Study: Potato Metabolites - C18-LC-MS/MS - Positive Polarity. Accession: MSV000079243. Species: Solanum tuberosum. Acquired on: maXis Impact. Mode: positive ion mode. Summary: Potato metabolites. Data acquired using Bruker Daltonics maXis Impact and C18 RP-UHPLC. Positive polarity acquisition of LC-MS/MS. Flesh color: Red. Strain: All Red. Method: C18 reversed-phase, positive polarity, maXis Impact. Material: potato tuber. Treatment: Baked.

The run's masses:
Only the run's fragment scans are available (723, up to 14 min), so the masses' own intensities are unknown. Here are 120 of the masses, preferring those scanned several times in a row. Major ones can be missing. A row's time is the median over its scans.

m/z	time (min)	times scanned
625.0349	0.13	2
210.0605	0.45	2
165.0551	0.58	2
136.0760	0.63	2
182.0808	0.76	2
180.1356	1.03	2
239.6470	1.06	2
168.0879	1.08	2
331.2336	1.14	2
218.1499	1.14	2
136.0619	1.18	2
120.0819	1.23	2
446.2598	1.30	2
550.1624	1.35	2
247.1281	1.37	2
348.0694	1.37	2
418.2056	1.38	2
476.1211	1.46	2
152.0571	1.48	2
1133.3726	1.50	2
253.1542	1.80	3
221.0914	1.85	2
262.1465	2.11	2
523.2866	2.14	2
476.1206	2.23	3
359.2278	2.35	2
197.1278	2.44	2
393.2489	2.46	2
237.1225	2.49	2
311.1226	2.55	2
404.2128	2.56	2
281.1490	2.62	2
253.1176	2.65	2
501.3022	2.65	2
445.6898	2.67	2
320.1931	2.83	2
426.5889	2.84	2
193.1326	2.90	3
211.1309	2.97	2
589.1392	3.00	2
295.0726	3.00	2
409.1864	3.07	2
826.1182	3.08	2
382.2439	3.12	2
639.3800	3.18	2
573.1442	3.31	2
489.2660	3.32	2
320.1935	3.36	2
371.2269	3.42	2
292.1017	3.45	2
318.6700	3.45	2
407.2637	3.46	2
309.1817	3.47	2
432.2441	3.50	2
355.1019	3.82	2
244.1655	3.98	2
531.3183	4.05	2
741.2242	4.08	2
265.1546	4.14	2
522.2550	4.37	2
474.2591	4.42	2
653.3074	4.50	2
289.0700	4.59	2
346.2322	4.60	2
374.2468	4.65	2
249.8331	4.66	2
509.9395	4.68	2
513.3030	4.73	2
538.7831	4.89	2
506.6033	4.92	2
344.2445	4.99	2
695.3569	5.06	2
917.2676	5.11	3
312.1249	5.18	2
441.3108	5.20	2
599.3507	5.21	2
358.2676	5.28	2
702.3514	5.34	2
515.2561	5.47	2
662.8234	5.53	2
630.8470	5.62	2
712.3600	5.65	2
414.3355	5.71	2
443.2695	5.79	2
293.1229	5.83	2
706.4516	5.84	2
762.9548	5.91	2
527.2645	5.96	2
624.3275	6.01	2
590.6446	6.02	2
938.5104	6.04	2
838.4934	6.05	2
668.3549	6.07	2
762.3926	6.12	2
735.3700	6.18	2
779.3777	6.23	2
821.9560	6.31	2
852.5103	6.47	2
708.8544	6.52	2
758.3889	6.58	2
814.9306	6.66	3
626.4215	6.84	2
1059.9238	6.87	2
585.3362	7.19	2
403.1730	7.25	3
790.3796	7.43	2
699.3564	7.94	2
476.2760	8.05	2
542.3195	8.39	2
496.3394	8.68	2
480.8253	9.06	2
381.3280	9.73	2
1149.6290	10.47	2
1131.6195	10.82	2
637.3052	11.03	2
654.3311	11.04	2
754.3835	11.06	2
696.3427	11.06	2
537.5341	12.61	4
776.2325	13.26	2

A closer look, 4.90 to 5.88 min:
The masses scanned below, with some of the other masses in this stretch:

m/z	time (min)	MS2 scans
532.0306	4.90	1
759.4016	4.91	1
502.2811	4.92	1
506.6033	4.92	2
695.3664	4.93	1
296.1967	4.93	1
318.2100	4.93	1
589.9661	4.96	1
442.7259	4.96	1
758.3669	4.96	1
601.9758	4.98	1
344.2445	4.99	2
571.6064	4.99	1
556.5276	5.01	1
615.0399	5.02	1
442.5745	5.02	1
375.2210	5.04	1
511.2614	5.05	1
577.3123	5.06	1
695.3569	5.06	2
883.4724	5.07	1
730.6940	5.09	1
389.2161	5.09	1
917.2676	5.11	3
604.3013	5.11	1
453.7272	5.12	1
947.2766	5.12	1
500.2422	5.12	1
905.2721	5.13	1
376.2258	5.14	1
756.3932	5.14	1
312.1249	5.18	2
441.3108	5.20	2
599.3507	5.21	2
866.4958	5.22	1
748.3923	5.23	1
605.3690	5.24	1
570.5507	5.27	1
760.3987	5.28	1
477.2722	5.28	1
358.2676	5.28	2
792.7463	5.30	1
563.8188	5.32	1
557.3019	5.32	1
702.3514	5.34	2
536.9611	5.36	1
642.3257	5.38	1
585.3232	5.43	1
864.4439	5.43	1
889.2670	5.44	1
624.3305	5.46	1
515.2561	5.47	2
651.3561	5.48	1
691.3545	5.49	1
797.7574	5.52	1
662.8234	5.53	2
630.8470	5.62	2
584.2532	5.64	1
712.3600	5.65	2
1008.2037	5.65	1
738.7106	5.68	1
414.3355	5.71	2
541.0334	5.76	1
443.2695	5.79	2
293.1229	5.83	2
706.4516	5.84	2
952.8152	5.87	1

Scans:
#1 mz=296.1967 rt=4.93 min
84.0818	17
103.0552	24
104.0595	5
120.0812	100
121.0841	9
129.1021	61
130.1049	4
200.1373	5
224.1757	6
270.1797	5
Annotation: Best ion formula, uncertain: C15H26N3O3+. This ion alone may not settle the call.
Peak formulas, by exact mass:
- 270.1797 C13H24N3O3+ loss of C2H2
- 224.1757 C12H22N3O+ loss of C3H4O2
- 103.0552 C8H7+
- 84.0818 C5H10N+

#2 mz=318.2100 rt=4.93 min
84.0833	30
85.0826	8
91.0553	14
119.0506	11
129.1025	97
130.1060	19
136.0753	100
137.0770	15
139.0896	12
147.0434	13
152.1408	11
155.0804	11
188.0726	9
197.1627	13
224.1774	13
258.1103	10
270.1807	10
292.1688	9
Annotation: By mass alone: 91.0553 C7H7+. Formula: undetermined. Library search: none.

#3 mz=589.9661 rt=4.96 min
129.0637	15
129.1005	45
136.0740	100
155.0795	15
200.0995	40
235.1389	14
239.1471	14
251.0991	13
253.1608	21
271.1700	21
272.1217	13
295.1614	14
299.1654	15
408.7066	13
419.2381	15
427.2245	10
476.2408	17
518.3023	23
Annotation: Formula: undetermined. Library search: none.

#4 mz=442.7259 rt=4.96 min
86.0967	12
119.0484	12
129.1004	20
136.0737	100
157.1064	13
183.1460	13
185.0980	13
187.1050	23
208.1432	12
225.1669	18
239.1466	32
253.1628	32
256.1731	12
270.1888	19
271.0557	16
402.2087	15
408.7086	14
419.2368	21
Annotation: By mass alone: 86.0967 C5H12N+. Formula: undetermined. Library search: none.

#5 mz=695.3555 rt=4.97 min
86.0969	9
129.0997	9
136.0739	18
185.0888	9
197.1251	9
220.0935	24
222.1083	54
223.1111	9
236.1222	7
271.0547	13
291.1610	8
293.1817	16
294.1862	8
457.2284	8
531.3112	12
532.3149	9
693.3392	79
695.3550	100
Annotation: By mass alone: 86.0969 C5H12N+. Formula: undetermined. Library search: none.

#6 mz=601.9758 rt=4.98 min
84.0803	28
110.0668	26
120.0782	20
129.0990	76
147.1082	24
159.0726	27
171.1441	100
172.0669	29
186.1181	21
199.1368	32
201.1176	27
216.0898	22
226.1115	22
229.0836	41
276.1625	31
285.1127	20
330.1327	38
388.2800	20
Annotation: By mass alone: 84.0803 C5H10N+. Formula: undetermined. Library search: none.

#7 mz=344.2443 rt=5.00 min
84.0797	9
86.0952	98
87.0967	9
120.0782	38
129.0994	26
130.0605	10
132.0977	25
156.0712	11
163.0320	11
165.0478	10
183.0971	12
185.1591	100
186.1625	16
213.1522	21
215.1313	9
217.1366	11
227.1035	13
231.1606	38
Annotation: By mass alone: 84.0797 C5H10N+. Formula: undetermined. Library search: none.

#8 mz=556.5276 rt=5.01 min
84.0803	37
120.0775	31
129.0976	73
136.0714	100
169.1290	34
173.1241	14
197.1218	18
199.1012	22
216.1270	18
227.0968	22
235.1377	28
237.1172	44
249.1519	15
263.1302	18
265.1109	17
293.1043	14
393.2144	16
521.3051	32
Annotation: By mass alone: 84.0803 C5H10N+. Formula: undetermined. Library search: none.

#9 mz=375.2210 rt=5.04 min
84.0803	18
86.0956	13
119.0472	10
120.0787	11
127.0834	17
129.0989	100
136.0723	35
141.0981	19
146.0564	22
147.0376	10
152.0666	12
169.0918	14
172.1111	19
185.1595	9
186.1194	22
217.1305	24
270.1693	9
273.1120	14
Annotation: By mass alone: 86.0956 C5H12N+, 84.0803 C5H10N+. Formula: undetermined. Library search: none.

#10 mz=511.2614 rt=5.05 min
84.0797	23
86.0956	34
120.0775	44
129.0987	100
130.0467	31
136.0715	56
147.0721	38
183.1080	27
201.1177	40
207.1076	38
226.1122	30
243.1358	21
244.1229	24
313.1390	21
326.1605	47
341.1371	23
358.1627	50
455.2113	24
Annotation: By mass alone: 86.0956 C5H12N+, 84.0797 C5H10N+. Formula: undetermined. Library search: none.

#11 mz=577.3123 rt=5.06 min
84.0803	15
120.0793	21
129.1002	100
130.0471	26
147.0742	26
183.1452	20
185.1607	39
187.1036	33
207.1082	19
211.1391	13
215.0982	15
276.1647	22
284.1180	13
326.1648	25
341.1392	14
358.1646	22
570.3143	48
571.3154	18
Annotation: By mass alone: 84.0803 C5H10N+. Formula: undetermined. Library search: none.

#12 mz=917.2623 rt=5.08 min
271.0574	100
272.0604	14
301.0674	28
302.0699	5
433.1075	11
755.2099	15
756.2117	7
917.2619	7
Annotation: Best ion formula, uncertain: C39H49O25+.

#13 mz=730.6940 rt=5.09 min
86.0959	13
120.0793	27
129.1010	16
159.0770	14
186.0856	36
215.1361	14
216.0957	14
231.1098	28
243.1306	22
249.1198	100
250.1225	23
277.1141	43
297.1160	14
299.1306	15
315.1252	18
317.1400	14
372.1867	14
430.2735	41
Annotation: By mass alone: 86.0959 C5H12N+. Formula: undetermined. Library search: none.

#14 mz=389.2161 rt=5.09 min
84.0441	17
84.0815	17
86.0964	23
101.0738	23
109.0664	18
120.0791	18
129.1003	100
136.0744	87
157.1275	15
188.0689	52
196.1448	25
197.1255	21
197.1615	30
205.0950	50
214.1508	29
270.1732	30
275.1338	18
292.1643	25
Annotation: By mass alone: 86.0964 C5H12N+, 84.0815 C5H10N+, 84.0441 C4H6NO+. Formula: undetermined. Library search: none.

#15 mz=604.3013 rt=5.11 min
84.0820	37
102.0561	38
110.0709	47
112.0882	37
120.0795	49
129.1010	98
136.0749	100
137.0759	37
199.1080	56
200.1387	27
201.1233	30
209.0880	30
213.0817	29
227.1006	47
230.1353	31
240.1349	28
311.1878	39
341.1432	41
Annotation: By mass alone: 102.0561 C4H8NO2+, 84.0820 C5H10N+. Formula: undetermined. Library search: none.

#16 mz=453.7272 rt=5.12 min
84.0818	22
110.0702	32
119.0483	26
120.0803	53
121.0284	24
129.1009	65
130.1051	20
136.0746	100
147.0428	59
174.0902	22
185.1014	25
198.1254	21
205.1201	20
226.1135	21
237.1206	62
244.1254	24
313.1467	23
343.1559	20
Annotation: By mass alone: 84.0818 C5H10N+. Formula: undetermined. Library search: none.

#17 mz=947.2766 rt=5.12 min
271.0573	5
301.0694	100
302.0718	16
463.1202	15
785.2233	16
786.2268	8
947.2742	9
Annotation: Tentatively COc1cc(C=CC(=O)OC2C(C)OC(OCC3OC(Oc4cc5c(OC6OC(CO)C(O)C(O)C6O)cc(O)cc5[o+]c4-c4ccc(O)c(OC)c4)C(O)C(O)C3O)C(O)C2O)ccc1O or a related isomer (C44H51O23, [M]+). Likely class: Flavonoids.
Chance of each structure for C44H51O23 [M]+:
- COc1cc(C=CC(=O)OC2C(C)OC(OCC3OC(Oc4cc5c(OC6OC(CO)C(O)C(O)C6O)cc(O)cc5[o+]c4-c4ccc(O)c(OC)c4)C(O)C(O)C3O)C(O)C2O)ccc1O (0.16)
- not listed (0.84)
Peak formulas, by exact mass:
- 947.2742 precursor
- 463.1202 C29H19O6+
- 301.0694 C16H13O6+

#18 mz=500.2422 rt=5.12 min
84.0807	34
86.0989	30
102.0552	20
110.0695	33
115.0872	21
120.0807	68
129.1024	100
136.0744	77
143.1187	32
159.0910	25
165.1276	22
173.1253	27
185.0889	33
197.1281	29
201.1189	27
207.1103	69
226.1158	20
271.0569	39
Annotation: By mass alone: 143.1187 C7H15N2O+, 115.0872 C5H11N2O+, 102.0552 C4H8NO2+, 84.0807 C5H10N+. Formula: undetermined. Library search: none.

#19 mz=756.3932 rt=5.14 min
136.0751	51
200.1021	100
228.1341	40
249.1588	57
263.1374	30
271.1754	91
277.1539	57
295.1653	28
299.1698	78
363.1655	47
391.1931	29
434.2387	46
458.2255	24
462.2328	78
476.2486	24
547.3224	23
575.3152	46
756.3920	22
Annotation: C37H54N7O10+; most likely C37H53N7O10 as [M+H]+. No structure assigned. Likely class: Carboxylic acids and derivatives.
Peak formulas, by exact mass:
- 756.3920 precursor
- 277.1539 C15H21N2O3+
- 228.1341 C10H18N3O3+
- 200.1021 C8H14N3O3+
- 136.0751 C8H10NO+

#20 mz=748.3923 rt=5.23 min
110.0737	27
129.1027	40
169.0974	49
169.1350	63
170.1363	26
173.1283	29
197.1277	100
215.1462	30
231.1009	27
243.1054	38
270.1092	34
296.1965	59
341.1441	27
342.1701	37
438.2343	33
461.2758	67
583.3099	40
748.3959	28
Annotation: By mass alone: 169.1350 C9H17N2O+. Formula: undetermined. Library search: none.

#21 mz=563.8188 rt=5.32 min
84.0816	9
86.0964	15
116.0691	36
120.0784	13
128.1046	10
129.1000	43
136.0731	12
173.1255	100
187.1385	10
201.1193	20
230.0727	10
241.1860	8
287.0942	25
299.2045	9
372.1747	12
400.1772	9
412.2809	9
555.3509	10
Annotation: By mass alone: 86.0964 C5H12N+, 84.0816 C5H10N+. Formula: undetermined. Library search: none.

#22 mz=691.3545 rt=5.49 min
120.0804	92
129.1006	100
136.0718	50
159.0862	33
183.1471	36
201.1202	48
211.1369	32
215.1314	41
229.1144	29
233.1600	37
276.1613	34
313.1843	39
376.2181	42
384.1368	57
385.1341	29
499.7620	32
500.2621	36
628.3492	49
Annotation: Formula: undetermined. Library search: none.

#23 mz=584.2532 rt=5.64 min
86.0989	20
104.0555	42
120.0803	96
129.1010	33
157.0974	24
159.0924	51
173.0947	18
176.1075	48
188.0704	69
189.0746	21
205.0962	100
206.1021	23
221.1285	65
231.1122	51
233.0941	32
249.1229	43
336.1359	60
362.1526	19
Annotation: C29H38N5O6S+; most likely C29H37N5O6S as [M+H]+. No structure assigned. Likely class: Polypeptides.
Chance of each structure for C29H37N5O6S [M+H]+:
- CSCCC(NC(=O)C(NC(=O)C(N)Cc1ccccc1)C(C)O)C(=O)NC(Cc1c[nH]c2ccccc12)C(=O)O (in silico) (0.20)
- not listed (0.80)
Peak formulas, by exact mass:
- 249.1229 C13H17N2O3+
- 231.1122 C13H15N2O2+
- 221.1285 C12H17N2O2+
- 188.0704 C11H10NO2+
- 176.1075 C11H14NO+
- 173.0947 C10H11N3+•
- 159.0924 C10H11N2+
- 157.0974 C7H13N2O2+

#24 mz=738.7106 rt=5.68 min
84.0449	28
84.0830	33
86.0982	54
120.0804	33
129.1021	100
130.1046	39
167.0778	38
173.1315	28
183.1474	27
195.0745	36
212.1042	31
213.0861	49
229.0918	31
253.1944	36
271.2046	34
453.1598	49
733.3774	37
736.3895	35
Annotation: By mass alone: 84.0449 C4H6NO+. Formula: undetermined. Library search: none.

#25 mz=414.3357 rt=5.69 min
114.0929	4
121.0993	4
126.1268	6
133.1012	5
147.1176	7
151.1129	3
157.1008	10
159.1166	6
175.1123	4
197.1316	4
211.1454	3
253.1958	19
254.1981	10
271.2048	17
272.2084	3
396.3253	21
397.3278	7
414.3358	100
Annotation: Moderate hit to Solasodine, CC1CCC2(NC1)OC1CC3C4CC=C5CC(O)CCC5(C)C4CCC3(C)C1C2C; C27H43NO2 as [M+H]+. The formula is firmer than the structure. Compound class: Steroids and steroid derivatives.
Peak formulas, by exact mass:
- 414.3358 precursor
- 396.3253 C27H42NO+ loss of H2O
- 271.2048 C19H27O+
- 253.1958 C19H25+
- 197.1316 C15H17+
- 175.1123 C12H15O+
- 159.1166 C12H15+
- 157.1008 C12H13+
- 151.1129 C10H15O+
- 147.1176 C11H15+
- 133.1012 C10H13+
- 126.1268 C8H16N+

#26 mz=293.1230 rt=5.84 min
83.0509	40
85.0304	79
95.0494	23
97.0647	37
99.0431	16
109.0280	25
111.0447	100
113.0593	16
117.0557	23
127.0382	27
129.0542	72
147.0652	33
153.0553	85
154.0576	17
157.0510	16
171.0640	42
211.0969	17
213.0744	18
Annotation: Composition C12H21O8+; not identified further.
Peak formulas, by exact mass:
- 213.0744 C10H13O5+
- 211.0969 C11H15O4+
- 157.0510 C7H9O4+
- 153.0553 C8H9O3+
- 147.0652 C6H11O4+
- 129.0542 C6H9O3+
- 127.0382 C6H7O3+
- 117.0557 C5H9O3+
- 113.0593 C6H9O2+
- 111.0447 C6H7O2+
- 109.0280 C6H5O2+
- 99.0431 C5H7O2+
- 97.0647 C6H9O+
- 95.0494 C6H7O+

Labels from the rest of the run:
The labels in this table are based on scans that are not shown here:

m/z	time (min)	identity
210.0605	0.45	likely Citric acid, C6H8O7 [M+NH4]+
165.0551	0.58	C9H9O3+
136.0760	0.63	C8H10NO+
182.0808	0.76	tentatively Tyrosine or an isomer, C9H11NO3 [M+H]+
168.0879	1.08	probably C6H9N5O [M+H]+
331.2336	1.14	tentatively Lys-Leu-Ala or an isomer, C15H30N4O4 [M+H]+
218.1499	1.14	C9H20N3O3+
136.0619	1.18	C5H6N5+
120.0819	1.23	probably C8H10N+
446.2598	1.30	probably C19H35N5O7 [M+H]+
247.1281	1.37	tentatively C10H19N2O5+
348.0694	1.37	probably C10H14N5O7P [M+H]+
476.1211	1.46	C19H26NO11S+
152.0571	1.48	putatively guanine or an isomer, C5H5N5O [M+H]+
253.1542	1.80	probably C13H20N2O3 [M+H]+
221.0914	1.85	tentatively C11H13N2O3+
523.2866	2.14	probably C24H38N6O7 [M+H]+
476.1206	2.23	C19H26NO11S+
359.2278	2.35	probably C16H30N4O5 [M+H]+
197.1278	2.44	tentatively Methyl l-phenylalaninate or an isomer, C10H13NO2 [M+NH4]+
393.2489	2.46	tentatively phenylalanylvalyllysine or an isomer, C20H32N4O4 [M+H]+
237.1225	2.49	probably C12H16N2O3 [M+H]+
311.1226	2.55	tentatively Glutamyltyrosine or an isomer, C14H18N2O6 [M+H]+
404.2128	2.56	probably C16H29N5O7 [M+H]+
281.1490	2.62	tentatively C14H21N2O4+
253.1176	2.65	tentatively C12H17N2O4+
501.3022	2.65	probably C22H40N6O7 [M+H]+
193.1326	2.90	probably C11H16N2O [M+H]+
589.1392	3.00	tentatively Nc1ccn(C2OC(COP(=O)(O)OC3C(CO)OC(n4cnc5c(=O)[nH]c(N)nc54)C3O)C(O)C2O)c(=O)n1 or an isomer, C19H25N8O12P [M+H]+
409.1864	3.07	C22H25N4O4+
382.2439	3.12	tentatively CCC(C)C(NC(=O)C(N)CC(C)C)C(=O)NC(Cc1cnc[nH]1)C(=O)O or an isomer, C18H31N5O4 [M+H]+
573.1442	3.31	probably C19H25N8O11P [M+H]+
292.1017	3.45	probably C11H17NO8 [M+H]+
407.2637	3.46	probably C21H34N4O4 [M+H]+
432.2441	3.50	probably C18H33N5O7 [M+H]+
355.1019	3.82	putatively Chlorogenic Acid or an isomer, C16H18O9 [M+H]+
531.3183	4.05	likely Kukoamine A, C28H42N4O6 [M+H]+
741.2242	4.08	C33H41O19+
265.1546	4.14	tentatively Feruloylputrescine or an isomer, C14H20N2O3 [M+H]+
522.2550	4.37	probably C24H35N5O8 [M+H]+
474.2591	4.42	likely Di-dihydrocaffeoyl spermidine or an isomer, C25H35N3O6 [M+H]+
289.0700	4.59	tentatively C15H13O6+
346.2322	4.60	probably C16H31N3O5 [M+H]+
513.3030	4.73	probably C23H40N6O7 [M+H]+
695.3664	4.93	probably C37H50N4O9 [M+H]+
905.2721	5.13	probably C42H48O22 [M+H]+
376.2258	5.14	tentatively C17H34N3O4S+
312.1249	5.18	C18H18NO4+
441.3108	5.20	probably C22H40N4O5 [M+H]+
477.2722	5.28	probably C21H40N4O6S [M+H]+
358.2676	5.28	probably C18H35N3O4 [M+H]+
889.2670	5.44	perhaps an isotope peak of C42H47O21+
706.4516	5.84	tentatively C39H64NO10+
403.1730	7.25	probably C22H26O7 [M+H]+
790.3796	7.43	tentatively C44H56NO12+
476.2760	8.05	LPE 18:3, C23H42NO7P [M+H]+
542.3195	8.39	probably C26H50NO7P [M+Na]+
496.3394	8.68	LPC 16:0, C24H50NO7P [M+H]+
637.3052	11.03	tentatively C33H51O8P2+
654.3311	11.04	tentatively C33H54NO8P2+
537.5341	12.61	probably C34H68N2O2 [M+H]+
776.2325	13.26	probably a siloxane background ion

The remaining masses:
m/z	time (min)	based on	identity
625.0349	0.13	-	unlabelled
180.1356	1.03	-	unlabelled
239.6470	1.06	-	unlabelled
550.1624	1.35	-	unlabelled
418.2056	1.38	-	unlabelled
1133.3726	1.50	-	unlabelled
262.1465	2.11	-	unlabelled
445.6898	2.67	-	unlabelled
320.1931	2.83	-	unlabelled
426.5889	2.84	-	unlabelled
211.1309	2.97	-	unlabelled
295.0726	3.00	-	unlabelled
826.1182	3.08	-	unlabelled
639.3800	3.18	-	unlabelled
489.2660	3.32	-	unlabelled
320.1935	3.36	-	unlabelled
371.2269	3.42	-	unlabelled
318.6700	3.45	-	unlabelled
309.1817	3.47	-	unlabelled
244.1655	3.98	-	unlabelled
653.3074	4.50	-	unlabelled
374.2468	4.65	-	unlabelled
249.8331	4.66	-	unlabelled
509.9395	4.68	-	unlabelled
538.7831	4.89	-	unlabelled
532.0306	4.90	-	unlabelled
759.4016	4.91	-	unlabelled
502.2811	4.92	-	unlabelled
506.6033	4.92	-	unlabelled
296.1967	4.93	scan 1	tentatively C15H26N3O3+
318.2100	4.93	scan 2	unlabelled
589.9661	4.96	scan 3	unlabelled
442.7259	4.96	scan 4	unlabelled
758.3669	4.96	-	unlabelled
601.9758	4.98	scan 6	unlabelled
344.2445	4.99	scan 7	unlabelled
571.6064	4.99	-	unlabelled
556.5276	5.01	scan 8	unlabelled
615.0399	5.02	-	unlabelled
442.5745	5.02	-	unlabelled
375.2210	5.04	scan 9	unlabelled
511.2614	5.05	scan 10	unlabelled
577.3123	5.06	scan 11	unlabelled
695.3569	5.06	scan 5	unlabelled
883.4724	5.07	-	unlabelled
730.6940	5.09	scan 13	unlabelled
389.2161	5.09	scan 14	unlabelled
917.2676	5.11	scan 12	tentatively C39H49O25+
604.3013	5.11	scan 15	unlabelled
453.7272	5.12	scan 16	unlabelled
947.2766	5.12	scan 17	tentatively COc1cc(C=CC(=O)OC2C(C)OC(OCC3OC(Oc4cc5c(OC6OC(CO)C(O)C(O)C6O)cc(O)cc5[o+]c4-c4ccc(O)c(OC)c4)C(O)C(O)C3O)C(O)C2O)ccc1O or an isomer, C44H51O23 [M]+
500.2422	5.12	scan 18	unlabelled
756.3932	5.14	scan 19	probably C37H53N7O10 [M+H]+
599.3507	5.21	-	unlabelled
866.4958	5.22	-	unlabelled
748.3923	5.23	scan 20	unlabelled
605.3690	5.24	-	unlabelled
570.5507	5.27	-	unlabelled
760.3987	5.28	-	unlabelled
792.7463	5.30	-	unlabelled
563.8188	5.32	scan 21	unlabelled
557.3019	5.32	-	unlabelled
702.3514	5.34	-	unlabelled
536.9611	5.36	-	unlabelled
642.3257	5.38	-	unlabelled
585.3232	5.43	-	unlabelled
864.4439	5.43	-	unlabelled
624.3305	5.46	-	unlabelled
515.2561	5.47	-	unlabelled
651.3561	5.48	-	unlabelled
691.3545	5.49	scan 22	unlabelled
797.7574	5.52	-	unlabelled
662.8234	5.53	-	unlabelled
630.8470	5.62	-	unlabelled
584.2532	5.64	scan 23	probably C29H37N5O6S [M+H]+
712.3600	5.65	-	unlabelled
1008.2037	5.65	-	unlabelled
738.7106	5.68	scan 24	unlabelled
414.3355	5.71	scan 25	tentatively Solasodine or an isomer, C27H43NO2 [M+H]+
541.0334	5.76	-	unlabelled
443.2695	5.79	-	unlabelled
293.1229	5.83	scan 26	C12H21O8+
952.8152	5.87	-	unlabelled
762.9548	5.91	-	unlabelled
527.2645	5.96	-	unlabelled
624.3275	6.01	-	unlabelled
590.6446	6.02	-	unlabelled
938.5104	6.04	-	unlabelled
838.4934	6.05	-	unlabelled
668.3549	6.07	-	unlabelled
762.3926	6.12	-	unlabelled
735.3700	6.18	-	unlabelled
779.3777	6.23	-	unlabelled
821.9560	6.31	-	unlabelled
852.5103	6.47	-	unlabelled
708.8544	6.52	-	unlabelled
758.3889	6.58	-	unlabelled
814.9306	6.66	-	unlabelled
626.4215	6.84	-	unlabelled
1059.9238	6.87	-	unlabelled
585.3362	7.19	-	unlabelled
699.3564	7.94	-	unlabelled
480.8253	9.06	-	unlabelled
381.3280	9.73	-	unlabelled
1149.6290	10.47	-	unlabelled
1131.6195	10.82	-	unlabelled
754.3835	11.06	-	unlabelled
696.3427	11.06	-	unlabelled